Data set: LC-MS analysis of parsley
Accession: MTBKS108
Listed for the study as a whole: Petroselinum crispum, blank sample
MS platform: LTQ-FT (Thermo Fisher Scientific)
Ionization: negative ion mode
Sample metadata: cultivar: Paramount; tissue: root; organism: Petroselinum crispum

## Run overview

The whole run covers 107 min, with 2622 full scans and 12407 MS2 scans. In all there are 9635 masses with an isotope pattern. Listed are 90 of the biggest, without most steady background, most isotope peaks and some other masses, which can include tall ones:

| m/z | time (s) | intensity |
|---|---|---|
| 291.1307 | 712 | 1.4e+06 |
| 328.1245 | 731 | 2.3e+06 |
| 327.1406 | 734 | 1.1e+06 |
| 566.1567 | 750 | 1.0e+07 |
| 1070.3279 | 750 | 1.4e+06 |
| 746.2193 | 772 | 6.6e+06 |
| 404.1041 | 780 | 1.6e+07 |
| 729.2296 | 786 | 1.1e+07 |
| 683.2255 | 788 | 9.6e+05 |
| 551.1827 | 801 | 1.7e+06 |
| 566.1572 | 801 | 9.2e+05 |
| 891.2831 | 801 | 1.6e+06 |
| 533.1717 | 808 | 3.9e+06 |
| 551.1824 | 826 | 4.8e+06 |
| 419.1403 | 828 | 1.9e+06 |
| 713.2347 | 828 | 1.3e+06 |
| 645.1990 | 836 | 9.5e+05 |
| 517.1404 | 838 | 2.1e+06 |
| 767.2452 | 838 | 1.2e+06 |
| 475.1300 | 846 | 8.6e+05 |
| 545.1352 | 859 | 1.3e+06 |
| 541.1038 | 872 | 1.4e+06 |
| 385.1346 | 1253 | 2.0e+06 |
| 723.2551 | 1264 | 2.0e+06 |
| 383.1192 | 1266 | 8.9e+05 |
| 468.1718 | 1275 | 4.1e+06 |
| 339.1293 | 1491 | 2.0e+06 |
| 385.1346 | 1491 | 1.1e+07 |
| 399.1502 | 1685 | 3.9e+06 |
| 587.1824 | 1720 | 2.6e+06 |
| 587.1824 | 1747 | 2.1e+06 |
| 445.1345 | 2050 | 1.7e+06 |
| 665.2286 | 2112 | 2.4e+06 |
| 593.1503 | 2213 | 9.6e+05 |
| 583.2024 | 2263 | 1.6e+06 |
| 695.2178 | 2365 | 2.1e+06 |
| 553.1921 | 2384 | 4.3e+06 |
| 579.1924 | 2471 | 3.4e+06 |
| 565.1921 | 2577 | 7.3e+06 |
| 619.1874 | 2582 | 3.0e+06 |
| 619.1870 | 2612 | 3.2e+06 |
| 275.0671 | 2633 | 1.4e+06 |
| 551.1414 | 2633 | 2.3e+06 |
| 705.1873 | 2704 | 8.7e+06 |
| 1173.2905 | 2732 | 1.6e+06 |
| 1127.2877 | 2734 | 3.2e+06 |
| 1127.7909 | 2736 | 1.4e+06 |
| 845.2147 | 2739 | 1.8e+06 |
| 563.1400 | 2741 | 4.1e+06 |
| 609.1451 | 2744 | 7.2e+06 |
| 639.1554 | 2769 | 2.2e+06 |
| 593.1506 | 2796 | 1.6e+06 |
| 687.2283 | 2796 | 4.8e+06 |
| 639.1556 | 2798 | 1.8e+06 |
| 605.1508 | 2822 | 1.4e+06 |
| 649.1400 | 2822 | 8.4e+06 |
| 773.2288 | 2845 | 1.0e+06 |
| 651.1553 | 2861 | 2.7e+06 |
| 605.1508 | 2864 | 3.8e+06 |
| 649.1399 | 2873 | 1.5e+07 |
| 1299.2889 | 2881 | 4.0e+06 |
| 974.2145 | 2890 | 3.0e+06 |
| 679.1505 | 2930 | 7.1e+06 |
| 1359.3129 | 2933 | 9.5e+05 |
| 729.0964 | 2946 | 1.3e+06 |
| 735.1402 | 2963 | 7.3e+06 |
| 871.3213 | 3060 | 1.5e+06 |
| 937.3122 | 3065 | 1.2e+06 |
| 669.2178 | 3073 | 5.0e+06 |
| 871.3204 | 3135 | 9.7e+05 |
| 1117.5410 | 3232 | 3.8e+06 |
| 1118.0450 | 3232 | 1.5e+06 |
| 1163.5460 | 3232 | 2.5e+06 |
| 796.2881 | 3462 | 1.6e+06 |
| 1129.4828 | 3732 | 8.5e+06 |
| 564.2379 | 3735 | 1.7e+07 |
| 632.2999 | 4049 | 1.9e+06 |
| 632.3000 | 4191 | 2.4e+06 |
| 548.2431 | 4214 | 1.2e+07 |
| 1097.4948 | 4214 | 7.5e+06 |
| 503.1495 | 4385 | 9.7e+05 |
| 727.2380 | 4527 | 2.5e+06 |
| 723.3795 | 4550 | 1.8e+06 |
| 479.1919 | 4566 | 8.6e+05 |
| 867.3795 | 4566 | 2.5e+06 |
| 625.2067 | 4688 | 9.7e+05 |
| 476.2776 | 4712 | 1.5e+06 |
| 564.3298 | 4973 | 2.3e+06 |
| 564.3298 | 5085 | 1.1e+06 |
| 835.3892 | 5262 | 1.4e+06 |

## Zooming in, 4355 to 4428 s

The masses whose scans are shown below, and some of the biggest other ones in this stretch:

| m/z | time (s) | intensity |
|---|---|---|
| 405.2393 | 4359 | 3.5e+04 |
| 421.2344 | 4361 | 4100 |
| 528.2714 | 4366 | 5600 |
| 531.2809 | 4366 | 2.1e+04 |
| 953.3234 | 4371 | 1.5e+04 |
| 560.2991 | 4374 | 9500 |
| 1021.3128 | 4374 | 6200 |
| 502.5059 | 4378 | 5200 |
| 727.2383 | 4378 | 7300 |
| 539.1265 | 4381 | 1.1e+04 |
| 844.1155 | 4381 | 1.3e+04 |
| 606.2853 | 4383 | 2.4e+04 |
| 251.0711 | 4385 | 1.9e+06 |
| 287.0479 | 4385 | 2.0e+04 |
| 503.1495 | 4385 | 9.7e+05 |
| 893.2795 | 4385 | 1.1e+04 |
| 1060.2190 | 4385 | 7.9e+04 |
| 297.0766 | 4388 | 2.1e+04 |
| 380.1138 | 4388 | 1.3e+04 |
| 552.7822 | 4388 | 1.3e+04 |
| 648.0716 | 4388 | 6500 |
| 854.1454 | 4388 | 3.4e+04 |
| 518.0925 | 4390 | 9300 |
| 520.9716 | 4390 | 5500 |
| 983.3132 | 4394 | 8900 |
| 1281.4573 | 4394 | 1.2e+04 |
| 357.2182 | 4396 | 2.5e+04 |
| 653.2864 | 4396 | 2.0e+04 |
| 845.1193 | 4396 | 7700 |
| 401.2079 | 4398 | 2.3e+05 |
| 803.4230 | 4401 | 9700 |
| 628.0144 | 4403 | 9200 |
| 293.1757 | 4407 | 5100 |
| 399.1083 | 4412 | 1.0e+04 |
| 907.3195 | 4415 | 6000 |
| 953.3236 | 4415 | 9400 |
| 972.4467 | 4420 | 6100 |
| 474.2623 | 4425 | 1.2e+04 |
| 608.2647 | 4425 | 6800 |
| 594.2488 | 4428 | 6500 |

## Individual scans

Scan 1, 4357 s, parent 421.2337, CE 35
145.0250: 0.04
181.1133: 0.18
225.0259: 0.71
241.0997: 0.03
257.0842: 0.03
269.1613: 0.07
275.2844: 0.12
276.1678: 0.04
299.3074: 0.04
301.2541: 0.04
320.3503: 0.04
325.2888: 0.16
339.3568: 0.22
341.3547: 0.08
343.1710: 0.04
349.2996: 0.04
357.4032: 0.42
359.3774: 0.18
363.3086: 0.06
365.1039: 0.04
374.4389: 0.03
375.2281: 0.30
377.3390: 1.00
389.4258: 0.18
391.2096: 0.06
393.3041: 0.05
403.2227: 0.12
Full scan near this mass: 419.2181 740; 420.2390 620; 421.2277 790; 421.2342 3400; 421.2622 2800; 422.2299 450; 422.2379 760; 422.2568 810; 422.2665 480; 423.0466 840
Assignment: Losses from the precursor: CH2O2 to 375.2281. No formula scored well. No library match. The spectrum may be mixed.

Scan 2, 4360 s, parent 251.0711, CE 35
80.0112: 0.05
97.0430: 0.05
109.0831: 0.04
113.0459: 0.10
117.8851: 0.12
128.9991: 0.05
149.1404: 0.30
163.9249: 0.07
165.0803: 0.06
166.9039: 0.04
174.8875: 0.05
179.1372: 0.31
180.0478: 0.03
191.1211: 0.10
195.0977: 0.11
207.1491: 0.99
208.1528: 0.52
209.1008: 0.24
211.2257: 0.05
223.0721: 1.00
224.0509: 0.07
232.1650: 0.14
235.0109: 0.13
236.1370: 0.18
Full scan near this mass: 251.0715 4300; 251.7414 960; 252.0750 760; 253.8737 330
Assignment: Tentative composition C16H11O3-. A better scan would help confirm this.

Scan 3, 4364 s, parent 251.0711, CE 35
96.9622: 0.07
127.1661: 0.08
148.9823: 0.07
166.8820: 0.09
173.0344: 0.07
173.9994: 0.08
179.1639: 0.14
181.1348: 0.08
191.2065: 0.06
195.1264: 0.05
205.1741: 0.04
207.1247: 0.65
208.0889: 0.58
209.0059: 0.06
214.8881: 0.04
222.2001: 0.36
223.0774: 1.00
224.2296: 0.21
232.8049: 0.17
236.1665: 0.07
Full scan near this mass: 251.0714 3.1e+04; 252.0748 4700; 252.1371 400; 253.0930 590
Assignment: Tentative composition C16H11O3-.

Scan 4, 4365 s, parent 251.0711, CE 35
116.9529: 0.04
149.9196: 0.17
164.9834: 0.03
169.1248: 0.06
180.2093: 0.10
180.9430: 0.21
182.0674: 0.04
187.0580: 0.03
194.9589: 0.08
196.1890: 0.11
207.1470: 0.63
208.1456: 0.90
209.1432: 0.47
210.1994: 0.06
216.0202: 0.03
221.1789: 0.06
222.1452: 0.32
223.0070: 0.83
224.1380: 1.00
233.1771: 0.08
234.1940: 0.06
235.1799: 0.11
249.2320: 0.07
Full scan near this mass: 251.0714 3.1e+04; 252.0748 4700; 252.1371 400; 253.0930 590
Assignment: Tentative composition C16H11O3-. A better scan would help confirm this. Some main peaks are unassigned, so the spectrum may be mixed.

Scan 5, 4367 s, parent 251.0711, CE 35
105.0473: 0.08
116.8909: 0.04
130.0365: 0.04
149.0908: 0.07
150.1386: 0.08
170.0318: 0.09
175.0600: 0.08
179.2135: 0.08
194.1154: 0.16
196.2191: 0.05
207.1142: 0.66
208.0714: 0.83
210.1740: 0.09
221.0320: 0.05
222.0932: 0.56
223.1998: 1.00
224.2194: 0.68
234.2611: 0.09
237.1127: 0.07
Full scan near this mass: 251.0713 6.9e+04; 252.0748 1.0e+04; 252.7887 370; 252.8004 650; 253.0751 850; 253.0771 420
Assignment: Tentative composition C16H11O3-. A better scan would help confirm this.

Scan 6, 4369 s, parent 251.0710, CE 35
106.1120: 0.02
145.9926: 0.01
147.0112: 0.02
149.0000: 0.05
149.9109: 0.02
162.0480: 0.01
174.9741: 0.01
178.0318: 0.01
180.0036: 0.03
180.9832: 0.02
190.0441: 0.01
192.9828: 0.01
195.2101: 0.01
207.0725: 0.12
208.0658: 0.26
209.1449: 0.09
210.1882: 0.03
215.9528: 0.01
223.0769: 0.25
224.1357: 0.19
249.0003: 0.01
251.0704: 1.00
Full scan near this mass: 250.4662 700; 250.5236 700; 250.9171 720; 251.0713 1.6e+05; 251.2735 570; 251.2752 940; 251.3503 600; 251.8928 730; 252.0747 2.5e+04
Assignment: Tentative composition C16H11O3-. A better scan would help confirm this.

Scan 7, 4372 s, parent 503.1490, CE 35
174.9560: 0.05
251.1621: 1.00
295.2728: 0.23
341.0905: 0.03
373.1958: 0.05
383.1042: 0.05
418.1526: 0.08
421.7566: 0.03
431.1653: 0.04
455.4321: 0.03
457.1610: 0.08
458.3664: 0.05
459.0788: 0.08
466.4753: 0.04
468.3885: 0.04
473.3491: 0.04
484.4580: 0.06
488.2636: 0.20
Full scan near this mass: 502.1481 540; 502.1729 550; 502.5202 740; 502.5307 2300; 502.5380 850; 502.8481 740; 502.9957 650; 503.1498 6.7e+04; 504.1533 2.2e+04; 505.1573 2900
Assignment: Ranked ion formulas (unconfirmed): C24H27N2O8S- 0.12. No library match.

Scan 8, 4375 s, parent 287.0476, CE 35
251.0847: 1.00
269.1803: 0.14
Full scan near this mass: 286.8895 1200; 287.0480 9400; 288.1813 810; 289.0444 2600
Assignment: This mass peaks at the same time as that of scan 2, and together they fit one molecule, C16H12O3, as [M-H]- there and [M+Cl]- here. The ion is then C16H12ClO3-.

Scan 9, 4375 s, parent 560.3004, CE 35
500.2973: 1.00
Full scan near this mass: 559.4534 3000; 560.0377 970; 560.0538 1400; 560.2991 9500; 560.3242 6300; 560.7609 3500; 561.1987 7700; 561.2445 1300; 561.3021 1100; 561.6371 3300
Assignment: Ranked ion formulas (unconfirmed): C27H47NO9P- 0.39. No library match. The spectrum may be mixed.

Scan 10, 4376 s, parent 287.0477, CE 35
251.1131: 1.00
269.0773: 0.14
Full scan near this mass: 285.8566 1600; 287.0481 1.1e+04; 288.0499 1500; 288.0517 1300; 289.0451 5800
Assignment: This mass peaks at the same time as that of scan 2, and together they fit one molecule, C16H12O3, as [M-H]- there and [M+Cl]- here. So this ion is probably C16H12ClO3-.

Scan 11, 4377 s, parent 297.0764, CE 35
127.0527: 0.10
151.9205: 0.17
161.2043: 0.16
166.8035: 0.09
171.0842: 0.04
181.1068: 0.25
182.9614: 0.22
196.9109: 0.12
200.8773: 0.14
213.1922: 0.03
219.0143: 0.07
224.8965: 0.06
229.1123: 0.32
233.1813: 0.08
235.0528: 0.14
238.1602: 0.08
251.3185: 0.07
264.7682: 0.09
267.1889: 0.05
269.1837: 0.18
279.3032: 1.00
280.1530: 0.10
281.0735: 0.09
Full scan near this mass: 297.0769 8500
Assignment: This mass peaks at the same time as that of scan 2, and together they fit one molecule, C16H12O3, as [M-H]- there and [M+HCOO]- here. That would make the ion C17H13O5-.

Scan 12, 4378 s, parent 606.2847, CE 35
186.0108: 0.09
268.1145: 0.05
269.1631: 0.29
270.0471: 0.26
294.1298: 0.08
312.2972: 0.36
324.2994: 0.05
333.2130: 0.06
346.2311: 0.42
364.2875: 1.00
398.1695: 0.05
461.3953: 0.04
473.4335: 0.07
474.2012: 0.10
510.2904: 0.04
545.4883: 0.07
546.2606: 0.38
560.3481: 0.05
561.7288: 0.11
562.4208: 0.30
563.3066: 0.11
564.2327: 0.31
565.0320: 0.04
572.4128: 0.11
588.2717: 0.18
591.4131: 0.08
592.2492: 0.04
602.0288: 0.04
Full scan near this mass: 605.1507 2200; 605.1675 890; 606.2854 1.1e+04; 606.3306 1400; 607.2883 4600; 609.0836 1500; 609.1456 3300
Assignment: No formula scored well. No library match.

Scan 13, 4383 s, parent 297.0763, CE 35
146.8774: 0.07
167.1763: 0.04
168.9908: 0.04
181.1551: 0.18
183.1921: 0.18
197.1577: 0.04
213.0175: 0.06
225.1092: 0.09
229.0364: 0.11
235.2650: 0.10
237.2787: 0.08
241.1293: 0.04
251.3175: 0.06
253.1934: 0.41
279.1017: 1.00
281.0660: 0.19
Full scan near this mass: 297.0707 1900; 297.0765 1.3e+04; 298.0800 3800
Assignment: This mass peaks at the same time as that of scan 2, and the two masses fit one molecule, C16H12O3, as [M-H]- there and [M+HCOO]- here. So this ion is probably C17H13O5-.

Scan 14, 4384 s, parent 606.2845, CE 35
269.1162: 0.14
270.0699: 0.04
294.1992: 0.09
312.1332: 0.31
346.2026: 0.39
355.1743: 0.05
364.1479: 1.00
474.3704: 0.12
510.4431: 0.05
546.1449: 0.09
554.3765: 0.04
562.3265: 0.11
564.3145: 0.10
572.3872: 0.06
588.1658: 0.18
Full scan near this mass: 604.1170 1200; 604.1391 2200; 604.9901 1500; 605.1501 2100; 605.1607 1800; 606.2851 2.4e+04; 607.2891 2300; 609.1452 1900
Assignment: No formula scored well. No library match.

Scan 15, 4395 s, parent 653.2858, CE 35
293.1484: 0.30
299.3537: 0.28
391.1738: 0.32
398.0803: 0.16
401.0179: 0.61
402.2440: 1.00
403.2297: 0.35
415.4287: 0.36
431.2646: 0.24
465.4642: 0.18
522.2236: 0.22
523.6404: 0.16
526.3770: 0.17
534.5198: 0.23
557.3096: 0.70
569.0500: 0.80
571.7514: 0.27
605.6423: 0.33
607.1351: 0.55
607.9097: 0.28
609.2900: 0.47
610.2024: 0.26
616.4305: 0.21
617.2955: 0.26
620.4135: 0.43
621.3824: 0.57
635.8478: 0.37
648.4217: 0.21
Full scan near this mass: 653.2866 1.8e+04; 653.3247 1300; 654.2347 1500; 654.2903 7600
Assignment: Tentative composition C38H41N2O8-. Some main peaks are unassigned, so the spectrum may be mixed.

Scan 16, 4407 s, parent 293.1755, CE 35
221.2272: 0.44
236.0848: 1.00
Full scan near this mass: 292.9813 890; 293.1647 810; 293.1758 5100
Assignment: Tentative composition C17H25O4-. Some main peaks are unassigned, so the spectrum may be mixed.

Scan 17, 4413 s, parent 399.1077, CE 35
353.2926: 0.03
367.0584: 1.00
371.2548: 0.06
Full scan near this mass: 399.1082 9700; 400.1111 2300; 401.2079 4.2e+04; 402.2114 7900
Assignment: Tentative composition C21H19O8-. A better scan would help confirm this. Some main peaks are unassigned, so the spectrum may be mixed.

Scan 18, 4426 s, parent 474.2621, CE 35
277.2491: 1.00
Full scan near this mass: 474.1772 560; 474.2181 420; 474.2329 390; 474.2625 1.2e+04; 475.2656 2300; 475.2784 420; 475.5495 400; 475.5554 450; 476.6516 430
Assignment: The ion is C23H41NO7P-. A better scan would help confirm this.

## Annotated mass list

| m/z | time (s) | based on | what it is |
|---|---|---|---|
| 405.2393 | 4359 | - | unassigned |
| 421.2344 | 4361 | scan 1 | unassigned |
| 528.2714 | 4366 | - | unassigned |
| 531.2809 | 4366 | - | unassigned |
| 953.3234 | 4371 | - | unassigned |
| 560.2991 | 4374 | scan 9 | unassigned |
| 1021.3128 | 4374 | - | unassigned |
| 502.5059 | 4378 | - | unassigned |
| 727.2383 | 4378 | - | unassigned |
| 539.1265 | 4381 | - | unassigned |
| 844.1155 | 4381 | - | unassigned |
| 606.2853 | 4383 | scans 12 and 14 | unassigned |
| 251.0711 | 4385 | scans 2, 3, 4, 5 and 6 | tentatively C16H11O3-, which with 297.0766 and 287.0479 fits [M-H]- of C16H12O3 |
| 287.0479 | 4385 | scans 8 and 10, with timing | probably [M+Cl]- of the molecule that gives 251.0711 (tentatively C16H12O3) |
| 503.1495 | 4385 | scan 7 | unassigned |
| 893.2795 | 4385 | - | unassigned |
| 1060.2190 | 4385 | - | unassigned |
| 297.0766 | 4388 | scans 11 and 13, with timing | probably [M+HCOO]- of the molecule that gives 251.0711 (tentatively C16H12O3) |
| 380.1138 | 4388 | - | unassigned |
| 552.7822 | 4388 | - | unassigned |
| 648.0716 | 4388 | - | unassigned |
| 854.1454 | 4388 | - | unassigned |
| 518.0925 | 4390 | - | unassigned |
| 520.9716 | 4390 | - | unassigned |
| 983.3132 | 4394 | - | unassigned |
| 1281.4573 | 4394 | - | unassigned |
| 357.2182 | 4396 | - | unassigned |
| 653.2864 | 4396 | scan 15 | tentatively C38H41N2O8- (the spectrum may be mixed) |
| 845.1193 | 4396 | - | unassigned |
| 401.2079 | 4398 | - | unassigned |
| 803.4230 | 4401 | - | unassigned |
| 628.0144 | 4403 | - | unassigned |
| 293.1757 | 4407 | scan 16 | tentatively C17H25O4- (the spectrum may be mixed) |
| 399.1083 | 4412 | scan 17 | tentatively C21H19O8- (the spectrum may be mixed) |
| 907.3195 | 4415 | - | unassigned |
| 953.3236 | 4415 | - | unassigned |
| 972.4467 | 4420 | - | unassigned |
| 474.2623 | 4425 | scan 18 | probably C23H41NO7P- |
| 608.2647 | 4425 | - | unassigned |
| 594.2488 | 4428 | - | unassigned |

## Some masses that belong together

- At 4385 s, 3 masses probably come from one molecule, C16H12O3: 251.0711 [M-H]-, 297.0766 [M+HCOO]- and 287.0479 [M+Cl]-.